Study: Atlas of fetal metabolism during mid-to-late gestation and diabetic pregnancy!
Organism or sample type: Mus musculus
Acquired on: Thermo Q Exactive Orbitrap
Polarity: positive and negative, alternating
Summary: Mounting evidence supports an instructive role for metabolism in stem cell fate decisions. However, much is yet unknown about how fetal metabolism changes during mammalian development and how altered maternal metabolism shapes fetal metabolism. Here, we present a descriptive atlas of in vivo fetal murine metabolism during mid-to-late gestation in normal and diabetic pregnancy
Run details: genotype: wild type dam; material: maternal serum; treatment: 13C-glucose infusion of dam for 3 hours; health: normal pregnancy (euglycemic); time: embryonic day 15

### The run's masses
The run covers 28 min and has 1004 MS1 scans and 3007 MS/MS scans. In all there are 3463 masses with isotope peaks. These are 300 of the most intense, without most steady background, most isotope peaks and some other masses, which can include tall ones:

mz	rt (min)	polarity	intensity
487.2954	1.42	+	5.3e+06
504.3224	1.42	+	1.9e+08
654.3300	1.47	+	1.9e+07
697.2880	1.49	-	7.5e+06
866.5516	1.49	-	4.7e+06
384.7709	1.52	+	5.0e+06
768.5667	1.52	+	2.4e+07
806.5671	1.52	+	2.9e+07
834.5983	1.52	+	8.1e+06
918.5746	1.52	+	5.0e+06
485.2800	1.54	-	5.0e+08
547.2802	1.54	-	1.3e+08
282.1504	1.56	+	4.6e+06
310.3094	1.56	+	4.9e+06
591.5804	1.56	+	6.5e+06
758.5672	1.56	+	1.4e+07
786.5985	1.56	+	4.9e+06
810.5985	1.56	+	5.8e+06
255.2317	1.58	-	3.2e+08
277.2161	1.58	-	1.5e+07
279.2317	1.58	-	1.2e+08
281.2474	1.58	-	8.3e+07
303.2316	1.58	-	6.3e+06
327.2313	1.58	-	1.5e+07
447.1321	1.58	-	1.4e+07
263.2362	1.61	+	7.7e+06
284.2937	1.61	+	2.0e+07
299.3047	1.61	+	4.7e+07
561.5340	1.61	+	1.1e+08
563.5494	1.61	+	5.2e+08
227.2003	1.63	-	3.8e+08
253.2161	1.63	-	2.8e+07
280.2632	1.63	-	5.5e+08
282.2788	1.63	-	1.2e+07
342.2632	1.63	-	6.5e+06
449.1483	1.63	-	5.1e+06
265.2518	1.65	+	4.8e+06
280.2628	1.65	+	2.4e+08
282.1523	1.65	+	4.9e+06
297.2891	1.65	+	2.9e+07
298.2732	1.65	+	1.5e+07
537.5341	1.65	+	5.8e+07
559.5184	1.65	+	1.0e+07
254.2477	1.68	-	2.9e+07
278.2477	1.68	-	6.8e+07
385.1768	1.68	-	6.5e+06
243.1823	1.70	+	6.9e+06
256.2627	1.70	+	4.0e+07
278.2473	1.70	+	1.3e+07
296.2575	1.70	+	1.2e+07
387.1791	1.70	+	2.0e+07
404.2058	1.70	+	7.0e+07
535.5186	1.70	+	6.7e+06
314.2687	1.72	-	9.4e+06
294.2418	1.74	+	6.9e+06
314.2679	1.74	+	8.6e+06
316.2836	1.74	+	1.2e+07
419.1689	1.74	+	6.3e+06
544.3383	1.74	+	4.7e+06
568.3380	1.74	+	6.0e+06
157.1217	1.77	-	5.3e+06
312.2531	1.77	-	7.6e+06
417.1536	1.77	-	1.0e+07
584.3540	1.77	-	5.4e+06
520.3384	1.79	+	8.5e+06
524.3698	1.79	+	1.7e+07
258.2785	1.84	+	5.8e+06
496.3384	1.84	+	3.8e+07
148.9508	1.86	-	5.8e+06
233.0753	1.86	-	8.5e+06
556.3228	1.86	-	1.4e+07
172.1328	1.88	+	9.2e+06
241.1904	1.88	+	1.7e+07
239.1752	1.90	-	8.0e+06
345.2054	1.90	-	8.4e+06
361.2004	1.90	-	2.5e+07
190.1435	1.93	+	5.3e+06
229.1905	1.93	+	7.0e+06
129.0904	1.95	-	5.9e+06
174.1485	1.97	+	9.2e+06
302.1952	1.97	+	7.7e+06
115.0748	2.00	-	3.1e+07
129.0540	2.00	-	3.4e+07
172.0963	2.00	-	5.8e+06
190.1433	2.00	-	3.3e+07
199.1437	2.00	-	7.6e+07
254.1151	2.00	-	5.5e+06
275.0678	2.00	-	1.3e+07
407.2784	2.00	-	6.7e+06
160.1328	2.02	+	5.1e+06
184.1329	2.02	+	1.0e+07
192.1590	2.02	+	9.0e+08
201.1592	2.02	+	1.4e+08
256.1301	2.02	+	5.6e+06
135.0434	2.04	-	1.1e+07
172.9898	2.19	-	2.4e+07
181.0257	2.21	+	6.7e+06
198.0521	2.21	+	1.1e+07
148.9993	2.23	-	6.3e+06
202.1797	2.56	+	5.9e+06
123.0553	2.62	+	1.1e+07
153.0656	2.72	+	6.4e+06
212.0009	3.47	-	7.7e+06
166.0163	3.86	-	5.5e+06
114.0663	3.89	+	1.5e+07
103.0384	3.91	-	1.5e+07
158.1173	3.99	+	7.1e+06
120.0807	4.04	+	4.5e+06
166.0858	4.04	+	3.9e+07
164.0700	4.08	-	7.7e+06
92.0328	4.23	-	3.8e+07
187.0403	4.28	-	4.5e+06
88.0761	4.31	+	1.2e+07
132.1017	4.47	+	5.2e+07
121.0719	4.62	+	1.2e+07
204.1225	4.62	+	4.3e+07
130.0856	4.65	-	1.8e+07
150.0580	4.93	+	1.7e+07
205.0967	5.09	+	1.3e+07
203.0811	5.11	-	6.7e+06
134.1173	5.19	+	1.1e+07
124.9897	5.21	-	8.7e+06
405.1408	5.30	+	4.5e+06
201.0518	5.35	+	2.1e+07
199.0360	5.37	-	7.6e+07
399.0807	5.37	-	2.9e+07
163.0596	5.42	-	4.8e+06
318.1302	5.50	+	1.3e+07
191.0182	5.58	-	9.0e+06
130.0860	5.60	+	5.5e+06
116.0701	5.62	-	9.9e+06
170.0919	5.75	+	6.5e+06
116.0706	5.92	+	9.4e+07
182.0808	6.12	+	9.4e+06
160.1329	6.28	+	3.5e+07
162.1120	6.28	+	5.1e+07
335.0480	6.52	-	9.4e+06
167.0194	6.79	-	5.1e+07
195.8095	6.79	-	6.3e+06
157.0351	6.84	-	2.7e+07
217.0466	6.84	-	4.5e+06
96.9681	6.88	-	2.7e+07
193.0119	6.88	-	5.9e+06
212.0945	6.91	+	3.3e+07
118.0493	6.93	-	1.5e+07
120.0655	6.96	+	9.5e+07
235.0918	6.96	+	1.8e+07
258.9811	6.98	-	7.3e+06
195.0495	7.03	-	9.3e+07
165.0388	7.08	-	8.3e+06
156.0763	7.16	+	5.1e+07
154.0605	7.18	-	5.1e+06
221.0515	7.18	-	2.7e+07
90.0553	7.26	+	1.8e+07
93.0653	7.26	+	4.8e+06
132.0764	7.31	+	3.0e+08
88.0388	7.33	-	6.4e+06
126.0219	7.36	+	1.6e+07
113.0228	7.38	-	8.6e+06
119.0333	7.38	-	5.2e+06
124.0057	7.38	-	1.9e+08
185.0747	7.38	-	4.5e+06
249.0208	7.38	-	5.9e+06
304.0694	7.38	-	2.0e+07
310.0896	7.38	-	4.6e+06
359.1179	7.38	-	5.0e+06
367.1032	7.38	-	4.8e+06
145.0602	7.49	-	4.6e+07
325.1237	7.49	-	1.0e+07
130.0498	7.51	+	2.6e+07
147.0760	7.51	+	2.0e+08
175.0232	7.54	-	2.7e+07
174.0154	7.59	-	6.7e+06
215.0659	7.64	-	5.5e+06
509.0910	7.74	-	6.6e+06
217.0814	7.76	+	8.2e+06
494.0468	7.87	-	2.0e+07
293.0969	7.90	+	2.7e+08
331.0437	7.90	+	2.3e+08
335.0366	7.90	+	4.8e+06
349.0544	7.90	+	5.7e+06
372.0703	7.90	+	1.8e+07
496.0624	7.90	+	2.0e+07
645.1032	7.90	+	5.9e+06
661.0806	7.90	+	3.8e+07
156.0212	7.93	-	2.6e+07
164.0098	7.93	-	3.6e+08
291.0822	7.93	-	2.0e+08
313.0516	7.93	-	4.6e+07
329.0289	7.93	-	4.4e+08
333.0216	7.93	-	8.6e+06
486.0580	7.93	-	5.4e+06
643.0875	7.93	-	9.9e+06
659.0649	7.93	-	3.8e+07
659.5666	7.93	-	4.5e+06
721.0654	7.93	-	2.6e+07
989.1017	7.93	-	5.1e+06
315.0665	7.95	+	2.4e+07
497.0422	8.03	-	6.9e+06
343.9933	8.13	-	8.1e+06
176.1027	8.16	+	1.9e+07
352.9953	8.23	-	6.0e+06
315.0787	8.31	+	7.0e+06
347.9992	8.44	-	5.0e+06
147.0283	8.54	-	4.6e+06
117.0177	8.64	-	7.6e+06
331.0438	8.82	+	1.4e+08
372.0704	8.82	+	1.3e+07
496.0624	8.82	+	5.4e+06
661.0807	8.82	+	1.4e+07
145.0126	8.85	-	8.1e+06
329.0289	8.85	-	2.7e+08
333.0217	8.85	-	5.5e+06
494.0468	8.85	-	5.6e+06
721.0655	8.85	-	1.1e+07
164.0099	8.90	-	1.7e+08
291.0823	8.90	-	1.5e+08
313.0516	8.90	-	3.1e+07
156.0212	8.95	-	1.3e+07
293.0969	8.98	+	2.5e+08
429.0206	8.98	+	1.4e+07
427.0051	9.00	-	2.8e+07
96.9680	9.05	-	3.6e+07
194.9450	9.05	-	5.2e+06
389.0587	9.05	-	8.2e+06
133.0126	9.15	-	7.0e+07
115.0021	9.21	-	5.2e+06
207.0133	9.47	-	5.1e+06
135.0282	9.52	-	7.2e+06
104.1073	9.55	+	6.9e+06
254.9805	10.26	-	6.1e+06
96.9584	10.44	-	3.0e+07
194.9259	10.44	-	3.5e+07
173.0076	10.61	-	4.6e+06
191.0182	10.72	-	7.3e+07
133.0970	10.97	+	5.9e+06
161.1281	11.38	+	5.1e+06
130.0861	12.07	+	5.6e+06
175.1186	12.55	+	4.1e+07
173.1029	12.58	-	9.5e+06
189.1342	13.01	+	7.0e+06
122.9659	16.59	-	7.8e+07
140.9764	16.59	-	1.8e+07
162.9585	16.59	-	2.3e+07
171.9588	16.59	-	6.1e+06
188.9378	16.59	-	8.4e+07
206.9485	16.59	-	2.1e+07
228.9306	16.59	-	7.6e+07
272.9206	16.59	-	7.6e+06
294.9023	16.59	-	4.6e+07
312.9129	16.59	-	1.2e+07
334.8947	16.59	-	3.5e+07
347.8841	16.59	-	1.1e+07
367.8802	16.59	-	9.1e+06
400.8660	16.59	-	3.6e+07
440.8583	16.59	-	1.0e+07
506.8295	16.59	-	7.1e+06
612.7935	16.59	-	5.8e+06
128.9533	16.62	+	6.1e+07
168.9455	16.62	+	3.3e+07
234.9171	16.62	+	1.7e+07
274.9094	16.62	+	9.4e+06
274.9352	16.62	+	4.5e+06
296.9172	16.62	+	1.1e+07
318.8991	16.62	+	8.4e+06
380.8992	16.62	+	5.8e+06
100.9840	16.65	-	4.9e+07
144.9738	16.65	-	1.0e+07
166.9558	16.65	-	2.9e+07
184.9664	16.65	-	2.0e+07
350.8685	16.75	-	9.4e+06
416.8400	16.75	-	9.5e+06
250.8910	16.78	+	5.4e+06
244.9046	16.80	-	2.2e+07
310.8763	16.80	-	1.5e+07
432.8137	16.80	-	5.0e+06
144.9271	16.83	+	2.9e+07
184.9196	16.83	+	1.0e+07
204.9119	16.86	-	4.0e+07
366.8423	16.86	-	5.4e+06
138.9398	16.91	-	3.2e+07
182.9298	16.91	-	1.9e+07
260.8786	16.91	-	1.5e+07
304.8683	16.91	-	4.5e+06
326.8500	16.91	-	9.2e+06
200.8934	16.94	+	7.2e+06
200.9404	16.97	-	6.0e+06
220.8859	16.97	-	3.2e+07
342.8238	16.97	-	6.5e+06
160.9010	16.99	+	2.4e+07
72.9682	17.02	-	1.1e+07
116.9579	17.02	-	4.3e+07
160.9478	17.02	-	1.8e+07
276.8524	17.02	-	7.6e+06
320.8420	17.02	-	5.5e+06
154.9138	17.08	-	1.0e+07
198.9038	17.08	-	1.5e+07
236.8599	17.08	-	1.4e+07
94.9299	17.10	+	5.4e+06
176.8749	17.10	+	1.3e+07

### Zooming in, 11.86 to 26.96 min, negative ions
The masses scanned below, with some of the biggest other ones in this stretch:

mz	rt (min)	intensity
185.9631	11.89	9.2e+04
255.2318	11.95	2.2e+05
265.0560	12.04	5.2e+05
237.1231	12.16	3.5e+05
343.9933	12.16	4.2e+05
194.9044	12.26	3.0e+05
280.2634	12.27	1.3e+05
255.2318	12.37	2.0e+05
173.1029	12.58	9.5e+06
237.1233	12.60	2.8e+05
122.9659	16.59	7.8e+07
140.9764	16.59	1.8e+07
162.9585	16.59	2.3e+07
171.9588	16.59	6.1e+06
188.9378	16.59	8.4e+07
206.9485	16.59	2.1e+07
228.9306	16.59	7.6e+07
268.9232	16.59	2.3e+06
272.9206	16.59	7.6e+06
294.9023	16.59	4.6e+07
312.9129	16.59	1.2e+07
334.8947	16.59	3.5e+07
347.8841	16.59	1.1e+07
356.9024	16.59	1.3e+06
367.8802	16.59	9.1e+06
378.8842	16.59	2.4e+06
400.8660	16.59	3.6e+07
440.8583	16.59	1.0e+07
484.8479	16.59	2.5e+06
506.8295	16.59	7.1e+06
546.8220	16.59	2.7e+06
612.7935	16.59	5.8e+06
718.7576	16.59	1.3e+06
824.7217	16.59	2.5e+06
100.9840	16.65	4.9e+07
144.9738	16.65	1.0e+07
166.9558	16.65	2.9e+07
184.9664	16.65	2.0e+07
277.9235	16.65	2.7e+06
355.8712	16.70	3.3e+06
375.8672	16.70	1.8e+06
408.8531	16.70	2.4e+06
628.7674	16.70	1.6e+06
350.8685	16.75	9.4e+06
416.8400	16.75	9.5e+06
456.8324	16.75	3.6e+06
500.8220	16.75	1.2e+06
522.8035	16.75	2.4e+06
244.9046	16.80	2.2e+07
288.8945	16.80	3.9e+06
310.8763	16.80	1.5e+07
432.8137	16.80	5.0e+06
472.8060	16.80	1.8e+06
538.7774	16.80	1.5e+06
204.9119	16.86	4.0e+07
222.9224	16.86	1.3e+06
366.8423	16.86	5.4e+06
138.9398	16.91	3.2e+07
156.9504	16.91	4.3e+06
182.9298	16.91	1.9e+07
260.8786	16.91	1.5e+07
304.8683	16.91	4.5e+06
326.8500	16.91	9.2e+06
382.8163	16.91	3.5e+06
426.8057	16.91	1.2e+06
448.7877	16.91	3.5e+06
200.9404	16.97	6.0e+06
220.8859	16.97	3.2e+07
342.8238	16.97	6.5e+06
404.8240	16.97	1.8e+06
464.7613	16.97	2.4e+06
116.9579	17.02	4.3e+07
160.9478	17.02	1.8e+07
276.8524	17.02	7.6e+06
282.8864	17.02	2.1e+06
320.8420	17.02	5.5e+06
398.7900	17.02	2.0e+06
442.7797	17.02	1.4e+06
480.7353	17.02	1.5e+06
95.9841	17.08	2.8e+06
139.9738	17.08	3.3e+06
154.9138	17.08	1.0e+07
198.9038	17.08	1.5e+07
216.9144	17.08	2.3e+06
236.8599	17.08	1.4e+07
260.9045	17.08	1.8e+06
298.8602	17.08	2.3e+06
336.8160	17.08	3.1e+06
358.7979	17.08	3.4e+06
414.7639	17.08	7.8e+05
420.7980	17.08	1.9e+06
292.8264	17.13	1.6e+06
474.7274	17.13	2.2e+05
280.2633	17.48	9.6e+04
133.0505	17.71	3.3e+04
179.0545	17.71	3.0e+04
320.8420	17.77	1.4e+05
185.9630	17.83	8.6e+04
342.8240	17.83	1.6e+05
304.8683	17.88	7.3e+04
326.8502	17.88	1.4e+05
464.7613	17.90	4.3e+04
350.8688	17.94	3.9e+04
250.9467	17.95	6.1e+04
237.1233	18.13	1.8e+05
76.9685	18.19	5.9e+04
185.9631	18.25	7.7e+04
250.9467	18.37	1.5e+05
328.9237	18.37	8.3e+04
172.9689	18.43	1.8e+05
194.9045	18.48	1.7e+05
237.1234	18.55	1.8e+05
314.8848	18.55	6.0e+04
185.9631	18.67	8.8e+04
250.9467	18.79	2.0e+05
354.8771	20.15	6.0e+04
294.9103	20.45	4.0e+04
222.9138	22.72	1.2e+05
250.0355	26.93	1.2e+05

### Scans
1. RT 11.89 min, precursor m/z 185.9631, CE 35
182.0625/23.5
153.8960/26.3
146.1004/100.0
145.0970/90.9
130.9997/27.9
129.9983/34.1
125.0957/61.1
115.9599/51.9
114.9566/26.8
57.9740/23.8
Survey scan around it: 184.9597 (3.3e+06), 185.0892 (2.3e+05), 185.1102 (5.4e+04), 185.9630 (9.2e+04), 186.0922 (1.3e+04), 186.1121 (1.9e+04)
Likely inorganic or metal-containing ion. A better scan would help confirm this. Confidence 0.78.

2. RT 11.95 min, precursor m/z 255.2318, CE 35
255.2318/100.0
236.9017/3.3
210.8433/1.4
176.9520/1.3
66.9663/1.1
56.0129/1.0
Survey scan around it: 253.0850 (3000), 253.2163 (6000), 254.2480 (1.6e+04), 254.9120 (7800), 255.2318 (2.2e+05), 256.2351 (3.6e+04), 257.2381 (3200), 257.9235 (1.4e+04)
Tentative composition C16H31O2-.

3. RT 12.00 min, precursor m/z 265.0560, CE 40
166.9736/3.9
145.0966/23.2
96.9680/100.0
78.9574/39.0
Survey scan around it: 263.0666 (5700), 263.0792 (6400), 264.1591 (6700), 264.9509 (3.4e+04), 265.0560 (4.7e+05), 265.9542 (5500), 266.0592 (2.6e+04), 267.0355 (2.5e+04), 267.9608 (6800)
Likely inorganic or metal-containing ion. Confidence 0.80.

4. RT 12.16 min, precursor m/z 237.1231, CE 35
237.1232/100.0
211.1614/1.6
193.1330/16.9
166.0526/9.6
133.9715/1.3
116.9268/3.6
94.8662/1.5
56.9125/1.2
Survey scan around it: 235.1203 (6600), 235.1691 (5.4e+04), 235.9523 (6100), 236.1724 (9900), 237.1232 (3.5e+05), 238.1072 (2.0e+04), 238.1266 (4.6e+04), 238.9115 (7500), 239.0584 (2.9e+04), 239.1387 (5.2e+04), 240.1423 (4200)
Tentative composition C12H17N2O3-. A better scan would help confirm this.

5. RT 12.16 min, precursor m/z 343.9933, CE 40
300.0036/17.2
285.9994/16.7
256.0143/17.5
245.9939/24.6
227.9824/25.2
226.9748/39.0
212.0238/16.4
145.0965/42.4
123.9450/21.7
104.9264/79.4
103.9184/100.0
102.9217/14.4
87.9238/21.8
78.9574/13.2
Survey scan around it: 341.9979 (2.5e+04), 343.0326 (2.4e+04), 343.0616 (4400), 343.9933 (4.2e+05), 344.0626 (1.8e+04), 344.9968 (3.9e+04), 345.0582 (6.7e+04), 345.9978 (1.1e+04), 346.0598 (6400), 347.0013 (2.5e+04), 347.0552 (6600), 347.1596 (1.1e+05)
Likely inorganic or metal-containing ion. Confidence 0.80.

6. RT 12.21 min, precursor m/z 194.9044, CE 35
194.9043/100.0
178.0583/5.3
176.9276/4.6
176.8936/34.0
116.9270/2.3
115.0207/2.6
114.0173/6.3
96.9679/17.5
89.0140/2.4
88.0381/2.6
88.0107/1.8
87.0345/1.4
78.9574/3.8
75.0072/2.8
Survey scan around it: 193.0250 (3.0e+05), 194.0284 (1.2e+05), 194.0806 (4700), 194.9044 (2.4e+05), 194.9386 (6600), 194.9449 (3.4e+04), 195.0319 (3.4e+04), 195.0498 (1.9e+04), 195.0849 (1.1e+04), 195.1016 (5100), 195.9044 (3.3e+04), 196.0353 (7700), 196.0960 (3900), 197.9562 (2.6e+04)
Likely inorganic or metal-containing ion. Confidence 0.80.

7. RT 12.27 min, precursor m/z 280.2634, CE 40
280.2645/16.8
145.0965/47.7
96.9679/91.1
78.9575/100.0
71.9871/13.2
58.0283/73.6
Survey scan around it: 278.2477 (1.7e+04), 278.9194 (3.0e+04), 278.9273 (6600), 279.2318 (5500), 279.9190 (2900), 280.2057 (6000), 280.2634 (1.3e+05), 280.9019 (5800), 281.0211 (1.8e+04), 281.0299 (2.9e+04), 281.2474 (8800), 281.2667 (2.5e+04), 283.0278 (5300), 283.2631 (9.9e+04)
Tentative composition C18H34NO-. A better scan would help confirm this. Some main peaks are unassigned, so the spectrum may be mixed.

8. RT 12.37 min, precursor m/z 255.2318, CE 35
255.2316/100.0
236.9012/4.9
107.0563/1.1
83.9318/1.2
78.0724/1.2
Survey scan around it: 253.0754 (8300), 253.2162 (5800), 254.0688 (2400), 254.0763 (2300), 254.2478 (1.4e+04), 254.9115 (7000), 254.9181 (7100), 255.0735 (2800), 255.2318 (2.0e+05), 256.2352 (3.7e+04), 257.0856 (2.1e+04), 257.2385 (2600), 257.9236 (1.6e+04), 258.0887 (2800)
Tentative composition C16H31O2-.

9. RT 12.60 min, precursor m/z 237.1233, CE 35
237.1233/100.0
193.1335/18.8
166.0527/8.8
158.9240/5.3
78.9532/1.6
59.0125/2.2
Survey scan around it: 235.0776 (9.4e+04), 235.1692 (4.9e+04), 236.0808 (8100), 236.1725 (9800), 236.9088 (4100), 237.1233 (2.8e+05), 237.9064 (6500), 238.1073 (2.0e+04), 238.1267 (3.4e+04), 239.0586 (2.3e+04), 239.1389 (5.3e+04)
Tentative composition C12H17N2O3-. A better scan would help confirm this.

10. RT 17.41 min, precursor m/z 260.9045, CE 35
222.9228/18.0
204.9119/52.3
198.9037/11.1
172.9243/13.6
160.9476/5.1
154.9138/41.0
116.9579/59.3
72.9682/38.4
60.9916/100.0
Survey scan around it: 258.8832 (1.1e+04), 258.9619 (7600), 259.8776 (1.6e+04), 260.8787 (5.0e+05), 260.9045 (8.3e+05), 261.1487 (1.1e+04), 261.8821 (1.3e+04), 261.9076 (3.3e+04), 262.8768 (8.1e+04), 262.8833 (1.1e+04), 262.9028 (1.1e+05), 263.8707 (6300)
Likely inorganic or metal-containing ion. Confidence 0.80.

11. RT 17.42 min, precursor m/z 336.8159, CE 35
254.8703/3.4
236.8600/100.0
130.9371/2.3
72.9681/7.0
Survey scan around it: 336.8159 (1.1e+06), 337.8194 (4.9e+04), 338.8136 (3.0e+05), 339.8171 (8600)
Likely inorganic or metal-containing ion. Confidence 0.80.

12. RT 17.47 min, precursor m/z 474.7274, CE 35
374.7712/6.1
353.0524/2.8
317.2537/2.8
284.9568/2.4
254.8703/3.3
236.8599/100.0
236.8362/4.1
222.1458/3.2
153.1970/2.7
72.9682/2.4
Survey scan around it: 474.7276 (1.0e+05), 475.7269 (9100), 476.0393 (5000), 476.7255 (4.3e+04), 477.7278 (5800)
Likely inorganic or metal-containing ion. A better scan would help confirm this. Confidence 0.78.

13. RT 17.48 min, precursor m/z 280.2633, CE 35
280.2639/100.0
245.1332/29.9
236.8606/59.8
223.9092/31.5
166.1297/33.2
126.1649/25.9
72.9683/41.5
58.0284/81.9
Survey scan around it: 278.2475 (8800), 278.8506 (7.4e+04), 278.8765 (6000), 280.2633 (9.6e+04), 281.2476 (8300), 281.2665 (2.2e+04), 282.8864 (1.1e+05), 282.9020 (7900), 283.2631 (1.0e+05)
Tentative composition C18H34NO-. A better scan would help confirm this. Some main peaks are unassigned, so the spectrum may be mixed.

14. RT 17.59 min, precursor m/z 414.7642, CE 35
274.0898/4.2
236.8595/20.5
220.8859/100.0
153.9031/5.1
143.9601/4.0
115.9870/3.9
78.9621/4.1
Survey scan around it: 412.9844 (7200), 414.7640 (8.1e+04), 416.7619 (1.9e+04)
Likely inorganic or metal-containing ion. A better scan would help confirm this. Confidence 0.78.

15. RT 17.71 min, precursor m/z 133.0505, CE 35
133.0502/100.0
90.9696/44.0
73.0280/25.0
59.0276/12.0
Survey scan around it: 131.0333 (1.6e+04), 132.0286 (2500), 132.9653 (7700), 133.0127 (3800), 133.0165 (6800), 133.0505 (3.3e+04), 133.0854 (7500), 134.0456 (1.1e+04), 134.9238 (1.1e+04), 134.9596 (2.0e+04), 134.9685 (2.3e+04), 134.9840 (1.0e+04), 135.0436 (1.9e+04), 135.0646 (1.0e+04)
Tentative composition C5H9O4-.

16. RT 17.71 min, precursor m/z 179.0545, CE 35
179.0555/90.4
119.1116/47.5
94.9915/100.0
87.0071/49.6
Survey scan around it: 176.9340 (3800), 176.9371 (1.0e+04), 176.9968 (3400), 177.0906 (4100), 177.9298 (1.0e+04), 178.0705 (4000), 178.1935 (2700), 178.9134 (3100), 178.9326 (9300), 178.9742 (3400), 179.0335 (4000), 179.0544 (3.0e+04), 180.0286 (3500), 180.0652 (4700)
Ion formula C6H11O6-; adduct and structure open. A better scan would help confirm this. Some main peaks are unassigned, so the spectrum may be mixed.

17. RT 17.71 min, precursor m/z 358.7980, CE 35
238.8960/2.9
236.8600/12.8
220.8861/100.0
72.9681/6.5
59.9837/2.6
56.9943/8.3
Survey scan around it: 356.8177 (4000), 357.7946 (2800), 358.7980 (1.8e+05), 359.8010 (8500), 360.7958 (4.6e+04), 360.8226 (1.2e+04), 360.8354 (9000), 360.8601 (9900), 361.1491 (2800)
Likely inorganic or metal-containing ion. Confidence 0.80.

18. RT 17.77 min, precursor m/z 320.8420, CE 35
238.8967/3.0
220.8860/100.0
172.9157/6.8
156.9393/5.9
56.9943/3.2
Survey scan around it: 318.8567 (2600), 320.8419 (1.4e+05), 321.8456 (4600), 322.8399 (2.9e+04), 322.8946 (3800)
Likely inorganic or metal-containing ion. Confidence 0.80.

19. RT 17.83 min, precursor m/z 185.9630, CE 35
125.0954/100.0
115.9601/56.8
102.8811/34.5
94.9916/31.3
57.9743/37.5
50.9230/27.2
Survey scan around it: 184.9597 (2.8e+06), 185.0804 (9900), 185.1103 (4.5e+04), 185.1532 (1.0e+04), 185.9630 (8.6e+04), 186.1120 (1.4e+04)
Likely inorganic or metal-containing ion. A better scan would help confirm this. Confidence 0.78.

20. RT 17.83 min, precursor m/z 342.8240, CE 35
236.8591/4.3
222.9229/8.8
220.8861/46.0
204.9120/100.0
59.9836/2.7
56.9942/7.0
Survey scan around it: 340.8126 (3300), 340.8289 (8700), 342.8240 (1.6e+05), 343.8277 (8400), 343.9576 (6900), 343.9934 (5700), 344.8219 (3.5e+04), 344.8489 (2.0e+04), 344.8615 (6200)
Likely inorganic or metal-containing ion. Confidence 0.80.

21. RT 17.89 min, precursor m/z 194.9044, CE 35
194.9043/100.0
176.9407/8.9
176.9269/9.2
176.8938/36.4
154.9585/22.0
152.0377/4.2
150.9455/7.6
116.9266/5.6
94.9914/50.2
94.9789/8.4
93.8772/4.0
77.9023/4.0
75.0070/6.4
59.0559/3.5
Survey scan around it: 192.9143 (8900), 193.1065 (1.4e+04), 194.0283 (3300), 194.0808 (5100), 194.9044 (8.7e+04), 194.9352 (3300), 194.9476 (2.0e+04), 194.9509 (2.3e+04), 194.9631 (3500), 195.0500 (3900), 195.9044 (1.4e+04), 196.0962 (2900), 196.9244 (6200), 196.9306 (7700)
Likely inorganic or metal-containing ion. Confidence 0.80.

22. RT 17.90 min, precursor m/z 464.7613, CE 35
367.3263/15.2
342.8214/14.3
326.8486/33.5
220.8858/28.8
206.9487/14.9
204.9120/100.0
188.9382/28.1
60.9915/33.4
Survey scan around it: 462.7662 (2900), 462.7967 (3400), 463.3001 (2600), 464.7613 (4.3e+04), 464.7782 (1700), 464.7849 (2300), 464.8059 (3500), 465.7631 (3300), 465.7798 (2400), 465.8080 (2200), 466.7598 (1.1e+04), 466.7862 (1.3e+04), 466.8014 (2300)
Likely inorganic or metal-containing ion. Confidence 0.80.

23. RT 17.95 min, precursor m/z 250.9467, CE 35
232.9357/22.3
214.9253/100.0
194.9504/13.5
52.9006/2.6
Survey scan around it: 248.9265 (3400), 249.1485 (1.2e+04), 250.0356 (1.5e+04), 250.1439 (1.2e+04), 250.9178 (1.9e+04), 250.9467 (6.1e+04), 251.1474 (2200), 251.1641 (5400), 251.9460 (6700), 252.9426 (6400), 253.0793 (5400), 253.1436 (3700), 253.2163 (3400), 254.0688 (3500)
Likely inorganic or metal-containing ion. Confidence 0.80.

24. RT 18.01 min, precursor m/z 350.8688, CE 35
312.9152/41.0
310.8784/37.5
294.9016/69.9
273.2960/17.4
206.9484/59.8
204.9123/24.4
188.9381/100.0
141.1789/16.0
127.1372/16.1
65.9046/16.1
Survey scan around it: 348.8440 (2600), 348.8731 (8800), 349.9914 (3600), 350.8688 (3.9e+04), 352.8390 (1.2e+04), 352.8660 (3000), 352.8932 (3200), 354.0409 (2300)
Likely inorganic or metal-containing ion. Confidence 0.80.

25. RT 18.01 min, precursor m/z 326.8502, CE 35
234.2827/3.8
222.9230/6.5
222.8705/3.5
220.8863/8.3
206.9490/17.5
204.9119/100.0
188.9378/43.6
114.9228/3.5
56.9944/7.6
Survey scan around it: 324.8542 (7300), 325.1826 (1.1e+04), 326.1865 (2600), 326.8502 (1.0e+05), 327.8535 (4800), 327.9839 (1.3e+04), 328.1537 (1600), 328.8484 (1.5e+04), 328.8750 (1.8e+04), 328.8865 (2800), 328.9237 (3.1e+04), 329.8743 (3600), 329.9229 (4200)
Likely inorganic or metal-containing ion. Confidence 0.80.

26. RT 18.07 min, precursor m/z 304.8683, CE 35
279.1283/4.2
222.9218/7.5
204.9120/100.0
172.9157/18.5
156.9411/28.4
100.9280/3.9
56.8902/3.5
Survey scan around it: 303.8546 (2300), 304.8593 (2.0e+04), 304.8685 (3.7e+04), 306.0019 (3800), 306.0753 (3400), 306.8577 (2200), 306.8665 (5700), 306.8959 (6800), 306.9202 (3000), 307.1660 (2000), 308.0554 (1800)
Likely inorganic or metal-containing ion. Confidence 0.80.

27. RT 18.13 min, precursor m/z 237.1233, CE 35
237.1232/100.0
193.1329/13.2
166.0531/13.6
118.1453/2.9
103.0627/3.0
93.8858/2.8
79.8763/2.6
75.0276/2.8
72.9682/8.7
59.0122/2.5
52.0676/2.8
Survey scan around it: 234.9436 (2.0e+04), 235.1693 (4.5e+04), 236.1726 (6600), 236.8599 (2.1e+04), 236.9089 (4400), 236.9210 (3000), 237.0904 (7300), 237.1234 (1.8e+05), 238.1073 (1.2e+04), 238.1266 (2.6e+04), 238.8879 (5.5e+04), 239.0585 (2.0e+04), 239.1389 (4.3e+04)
Tentative composition C12H17N2O3-. A better scan would help confirm this.

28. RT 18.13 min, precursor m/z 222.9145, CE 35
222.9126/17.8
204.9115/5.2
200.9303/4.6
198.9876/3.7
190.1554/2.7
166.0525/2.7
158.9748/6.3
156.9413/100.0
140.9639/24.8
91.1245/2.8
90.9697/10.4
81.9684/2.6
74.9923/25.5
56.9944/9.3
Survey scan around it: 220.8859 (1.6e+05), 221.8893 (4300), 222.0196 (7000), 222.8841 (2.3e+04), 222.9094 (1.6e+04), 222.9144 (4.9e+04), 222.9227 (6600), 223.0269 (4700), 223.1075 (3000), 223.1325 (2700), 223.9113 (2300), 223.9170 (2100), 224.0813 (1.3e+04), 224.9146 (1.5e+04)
Likely inorganic or metal-containing ion. Confidence 0.80. The spectrum may be mixed.

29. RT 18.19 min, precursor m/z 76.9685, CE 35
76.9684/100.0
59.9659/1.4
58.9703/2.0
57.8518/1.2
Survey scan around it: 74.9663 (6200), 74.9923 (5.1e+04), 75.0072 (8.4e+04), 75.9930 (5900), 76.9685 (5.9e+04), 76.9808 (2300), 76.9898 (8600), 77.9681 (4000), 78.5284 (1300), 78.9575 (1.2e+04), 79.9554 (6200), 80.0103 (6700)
Likely inorganic or metal-containing ion. A better scan would help confirm this. Confidence 0.78.

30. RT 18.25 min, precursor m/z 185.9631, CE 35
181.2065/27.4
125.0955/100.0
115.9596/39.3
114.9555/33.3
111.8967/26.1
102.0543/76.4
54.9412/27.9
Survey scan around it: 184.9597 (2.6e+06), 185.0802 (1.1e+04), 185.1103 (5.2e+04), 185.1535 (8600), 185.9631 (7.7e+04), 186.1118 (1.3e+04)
Likely inorganic or metal-containing ion. A better scan would help confirm this. Confidence 0.78.

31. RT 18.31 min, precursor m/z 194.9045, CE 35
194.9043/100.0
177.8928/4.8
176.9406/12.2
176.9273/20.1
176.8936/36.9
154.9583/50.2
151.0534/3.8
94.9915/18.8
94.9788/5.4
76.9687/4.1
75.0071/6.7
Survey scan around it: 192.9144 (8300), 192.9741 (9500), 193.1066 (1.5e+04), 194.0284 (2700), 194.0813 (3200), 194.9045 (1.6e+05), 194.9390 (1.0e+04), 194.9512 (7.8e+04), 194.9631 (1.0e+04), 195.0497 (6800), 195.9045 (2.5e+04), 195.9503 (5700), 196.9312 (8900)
Likely inorganic or metal-containing ion. Confidence 0.80.

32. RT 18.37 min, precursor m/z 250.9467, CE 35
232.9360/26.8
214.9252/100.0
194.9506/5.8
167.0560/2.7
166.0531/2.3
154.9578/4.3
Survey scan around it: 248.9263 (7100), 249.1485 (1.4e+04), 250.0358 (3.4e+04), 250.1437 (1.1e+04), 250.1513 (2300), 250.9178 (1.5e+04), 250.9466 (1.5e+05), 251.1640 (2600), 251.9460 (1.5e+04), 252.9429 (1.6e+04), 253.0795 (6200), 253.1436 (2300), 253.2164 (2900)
Likely inorganic or metal-containing ion. Confidence 0.80.

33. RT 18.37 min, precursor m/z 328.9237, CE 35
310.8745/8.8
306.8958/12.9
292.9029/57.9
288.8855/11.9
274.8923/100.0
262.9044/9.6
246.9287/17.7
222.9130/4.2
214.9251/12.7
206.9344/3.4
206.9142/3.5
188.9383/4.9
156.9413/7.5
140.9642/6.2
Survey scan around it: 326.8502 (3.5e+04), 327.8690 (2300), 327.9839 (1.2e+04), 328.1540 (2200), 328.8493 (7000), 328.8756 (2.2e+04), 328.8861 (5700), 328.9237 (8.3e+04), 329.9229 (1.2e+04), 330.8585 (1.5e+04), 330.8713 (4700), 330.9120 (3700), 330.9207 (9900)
Likely inorganic or metal-containing ion. Confidence 0.80.

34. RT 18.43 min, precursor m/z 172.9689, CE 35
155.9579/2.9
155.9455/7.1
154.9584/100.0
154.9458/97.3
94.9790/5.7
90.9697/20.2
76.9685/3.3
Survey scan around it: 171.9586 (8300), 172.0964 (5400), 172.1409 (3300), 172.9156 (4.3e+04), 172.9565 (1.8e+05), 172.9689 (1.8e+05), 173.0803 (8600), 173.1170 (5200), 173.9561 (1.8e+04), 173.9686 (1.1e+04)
Likely inorganic or metal-containing ion. Confidence 0.80. The spectrum may be mixed.

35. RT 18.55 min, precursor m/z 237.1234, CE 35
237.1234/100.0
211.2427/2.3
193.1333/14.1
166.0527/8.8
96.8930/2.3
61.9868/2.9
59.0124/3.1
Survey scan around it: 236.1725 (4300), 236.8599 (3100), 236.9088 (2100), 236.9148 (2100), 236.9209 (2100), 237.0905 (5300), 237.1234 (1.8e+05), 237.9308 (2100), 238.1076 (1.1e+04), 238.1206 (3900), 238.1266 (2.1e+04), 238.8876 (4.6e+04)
Tentative composition C12H17N2O3-. A better scan would help confirm this.

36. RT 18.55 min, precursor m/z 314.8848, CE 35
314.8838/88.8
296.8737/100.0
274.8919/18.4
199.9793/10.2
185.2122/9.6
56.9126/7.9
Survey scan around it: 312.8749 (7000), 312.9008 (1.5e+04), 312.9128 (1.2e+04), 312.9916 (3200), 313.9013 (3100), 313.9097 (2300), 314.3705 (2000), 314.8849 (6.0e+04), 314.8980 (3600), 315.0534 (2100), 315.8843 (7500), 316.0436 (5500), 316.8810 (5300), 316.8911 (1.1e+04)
Likely inorganic or metal-containing ion. Confidence 0.65.

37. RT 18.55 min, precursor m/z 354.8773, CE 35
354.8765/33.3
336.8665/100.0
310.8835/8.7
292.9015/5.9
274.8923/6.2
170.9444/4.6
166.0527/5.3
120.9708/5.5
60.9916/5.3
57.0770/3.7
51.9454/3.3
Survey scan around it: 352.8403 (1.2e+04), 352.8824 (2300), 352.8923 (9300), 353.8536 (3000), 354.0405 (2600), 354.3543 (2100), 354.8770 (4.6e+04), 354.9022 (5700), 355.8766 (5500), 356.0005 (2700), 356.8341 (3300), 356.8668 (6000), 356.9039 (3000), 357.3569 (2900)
Likely inorganic or metal-containing ion. Confidence 0.80.

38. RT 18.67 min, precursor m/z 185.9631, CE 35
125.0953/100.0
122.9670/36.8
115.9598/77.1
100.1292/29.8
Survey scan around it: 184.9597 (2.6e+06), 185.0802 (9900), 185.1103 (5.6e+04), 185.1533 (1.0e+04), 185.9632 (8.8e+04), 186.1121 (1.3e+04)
Likely inorganic or metal-containing ion. A better scan would help confirm this. Confidence 0.78.

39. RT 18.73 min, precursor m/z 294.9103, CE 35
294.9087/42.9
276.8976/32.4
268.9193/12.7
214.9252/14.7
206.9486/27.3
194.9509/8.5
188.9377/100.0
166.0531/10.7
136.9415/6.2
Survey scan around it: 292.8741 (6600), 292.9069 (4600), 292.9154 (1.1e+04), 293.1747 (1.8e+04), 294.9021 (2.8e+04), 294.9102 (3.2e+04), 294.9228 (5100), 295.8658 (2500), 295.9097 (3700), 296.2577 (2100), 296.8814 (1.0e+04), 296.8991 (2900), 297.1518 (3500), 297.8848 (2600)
Likely inorganic or metal-containing ion. Confidence 0.80. The spectrum may be mixed.

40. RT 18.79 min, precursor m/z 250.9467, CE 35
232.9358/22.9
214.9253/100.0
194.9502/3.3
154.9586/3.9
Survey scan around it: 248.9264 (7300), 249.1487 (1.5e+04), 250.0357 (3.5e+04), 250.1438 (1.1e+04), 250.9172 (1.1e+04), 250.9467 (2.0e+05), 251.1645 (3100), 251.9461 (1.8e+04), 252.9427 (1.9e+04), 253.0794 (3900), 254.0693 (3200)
Likely inorganic or metal-containing ion. Confidence 0.80.

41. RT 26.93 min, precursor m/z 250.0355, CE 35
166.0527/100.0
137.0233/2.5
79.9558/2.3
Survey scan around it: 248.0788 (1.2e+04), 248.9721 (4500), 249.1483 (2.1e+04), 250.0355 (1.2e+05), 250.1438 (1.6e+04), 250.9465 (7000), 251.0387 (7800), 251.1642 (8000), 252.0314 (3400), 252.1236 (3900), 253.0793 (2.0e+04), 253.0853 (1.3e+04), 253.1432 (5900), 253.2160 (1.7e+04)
Formula C8H10FNO7 ([M-H]-), rings plus double bonds: 4. No structure assigned.
Fragment ions: 166.0527: C5H9FNO4- (C3O3 lost)

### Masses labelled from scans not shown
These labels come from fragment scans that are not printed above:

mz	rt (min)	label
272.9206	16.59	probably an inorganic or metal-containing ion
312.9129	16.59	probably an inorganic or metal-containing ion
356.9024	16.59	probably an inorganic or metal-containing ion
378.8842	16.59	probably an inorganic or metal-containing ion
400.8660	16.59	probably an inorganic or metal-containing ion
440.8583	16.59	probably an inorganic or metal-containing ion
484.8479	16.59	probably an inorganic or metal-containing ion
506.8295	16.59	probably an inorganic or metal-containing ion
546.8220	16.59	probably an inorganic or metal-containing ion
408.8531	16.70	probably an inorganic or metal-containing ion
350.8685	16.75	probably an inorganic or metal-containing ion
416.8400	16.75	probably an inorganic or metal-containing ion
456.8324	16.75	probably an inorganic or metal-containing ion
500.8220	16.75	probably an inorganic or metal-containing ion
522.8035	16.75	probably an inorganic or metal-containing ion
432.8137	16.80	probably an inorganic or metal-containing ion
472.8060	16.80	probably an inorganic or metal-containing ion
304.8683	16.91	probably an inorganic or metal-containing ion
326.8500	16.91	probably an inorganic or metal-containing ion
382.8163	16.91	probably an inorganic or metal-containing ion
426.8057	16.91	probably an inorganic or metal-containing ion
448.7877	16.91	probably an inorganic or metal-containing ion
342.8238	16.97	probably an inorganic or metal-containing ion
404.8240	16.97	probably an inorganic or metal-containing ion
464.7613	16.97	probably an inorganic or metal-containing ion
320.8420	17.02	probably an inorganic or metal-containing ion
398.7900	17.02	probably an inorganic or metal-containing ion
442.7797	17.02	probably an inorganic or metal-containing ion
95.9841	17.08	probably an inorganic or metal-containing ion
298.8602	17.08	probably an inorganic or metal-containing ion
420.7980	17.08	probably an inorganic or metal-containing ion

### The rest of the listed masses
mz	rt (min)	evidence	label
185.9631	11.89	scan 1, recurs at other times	probably an inorganic or metal-containing ion (perhaps background, or a peak's tail)
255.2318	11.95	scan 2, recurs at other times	tentatively C16H31O2- (perhaps background, or a peak's tail)
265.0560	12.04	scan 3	probably an inorganic or metal-containing ion
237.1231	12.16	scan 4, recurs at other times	tentatively C12H17N2O3- (perhaps background, or a peak's tail)
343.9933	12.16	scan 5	probably an inorganic or metal-containing ion
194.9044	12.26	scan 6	probably an inorganic or metal-containing ion
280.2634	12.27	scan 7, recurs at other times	tentatively C18H34NO- (the spectrum may be mixed) (perhaps background, or a peak's tail)
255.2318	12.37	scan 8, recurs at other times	tentatively C16H31O2- (perhaps background, or a peak's tail)
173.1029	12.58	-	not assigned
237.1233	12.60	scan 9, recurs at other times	tentatively C12H17N2O3- (perhaps background, or a peak's tail)
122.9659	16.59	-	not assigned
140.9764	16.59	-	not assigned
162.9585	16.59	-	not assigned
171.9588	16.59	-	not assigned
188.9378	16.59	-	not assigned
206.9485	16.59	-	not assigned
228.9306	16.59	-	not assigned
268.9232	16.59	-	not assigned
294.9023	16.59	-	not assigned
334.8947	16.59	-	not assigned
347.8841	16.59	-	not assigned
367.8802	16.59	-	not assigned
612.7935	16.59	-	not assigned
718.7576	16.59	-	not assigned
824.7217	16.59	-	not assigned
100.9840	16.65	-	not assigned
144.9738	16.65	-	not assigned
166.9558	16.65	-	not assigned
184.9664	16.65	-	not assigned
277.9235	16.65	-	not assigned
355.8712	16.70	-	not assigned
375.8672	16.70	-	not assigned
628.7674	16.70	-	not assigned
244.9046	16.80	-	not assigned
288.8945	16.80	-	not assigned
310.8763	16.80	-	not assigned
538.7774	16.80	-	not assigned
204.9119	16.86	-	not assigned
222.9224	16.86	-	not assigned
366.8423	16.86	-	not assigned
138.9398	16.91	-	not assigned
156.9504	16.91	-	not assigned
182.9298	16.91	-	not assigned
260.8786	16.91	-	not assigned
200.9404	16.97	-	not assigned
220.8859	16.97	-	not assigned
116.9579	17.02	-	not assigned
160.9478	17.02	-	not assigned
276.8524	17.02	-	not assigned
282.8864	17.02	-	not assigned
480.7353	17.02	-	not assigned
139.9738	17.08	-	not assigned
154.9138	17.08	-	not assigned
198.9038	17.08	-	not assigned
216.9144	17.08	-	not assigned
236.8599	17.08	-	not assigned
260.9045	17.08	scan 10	probably an inorganic or metal-containing ion
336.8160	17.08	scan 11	probably an inorganic or metal-containing ion
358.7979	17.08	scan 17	probably an inorganic or metal-containing ion
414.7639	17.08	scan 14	probably an inorganic or metal-containing ion
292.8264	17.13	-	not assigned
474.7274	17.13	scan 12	probably an inorganic or metal-containing ion
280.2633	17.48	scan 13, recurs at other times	tentatively C18H34NO- (the spectrum may be mixed) (perhaps background, or a peak's tail)
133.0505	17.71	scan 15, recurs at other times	tentatively C5H9O4- (perhaps background, or a peak's tail)
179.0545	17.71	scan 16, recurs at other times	probably C6H11O6- (the spectrum may be mixed) (perhaps background, or a peak's tail)
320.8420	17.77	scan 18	probably an inorganic or metal-containing ion
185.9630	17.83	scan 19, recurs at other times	probably an inorganic or metal-containing ion (perhaps background, or a peak's tail)
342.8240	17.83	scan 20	probably an inorganic or metal-containing ion
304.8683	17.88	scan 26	probably an inorganic or metal-containing ion
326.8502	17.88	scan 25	probably an inorganic or metal-containing ion
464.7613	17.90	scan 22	probably an inorganic or metal-containing ion
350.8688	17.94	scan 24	probably an inorganic or metal-containing ion
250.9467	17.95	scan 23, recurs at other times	probably an inorganic or metal-containing ion (perhaps background, or a peak's tail)
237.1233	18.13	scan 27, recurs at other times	tentatively C12H17N2O3- (perhaps background, or a peak's tail)
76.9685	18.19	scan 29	probably an inorganic or metal-containing ion
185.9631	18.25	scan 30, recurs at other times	probably an inorganic or metal-containing ion (perhaps background, or a peak's tail)
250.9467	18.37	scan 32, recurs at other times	probably an inorganic or metal-containing ion (perhaps background, or a peak's tail)
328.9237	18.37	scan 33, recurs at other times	probably an inorganic or metal-containing ion (perhaps background, or a peak's tail)
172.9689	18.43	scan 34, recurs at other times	probably an inorganic or metal-containing ion (perhaps background, or a peak's tail)
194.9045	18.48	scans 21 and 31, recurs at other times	probably an inorganic or metal-containing ion (perhaps background, or a peak's tail)
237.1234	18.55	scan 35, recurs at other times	tentatively C12H17N2O3- (perhaps background, or a peak's tail)
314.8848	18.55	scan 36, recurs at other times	probably an inorganic or metal-containing ion (perhaps background, or a peak's tail)
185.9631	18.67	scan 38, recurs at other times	probably an inorganic or metal-containing ion (perhaps background, or a peak's tail)
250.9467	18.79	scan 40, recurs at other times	probably an inorganic or metal-containing ion (perhaps background, or a peak's tail)
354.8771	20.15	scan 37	probably an inorganic or metal-containing ion
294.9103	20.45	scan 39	probably an inorganic or metal-containing ion
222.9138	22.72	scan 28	probably an inorganic or metal-containing ion
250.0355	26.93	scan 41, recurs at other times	probably C8H10FNO7 [M-H]- (perhaps background, or a peak's tail)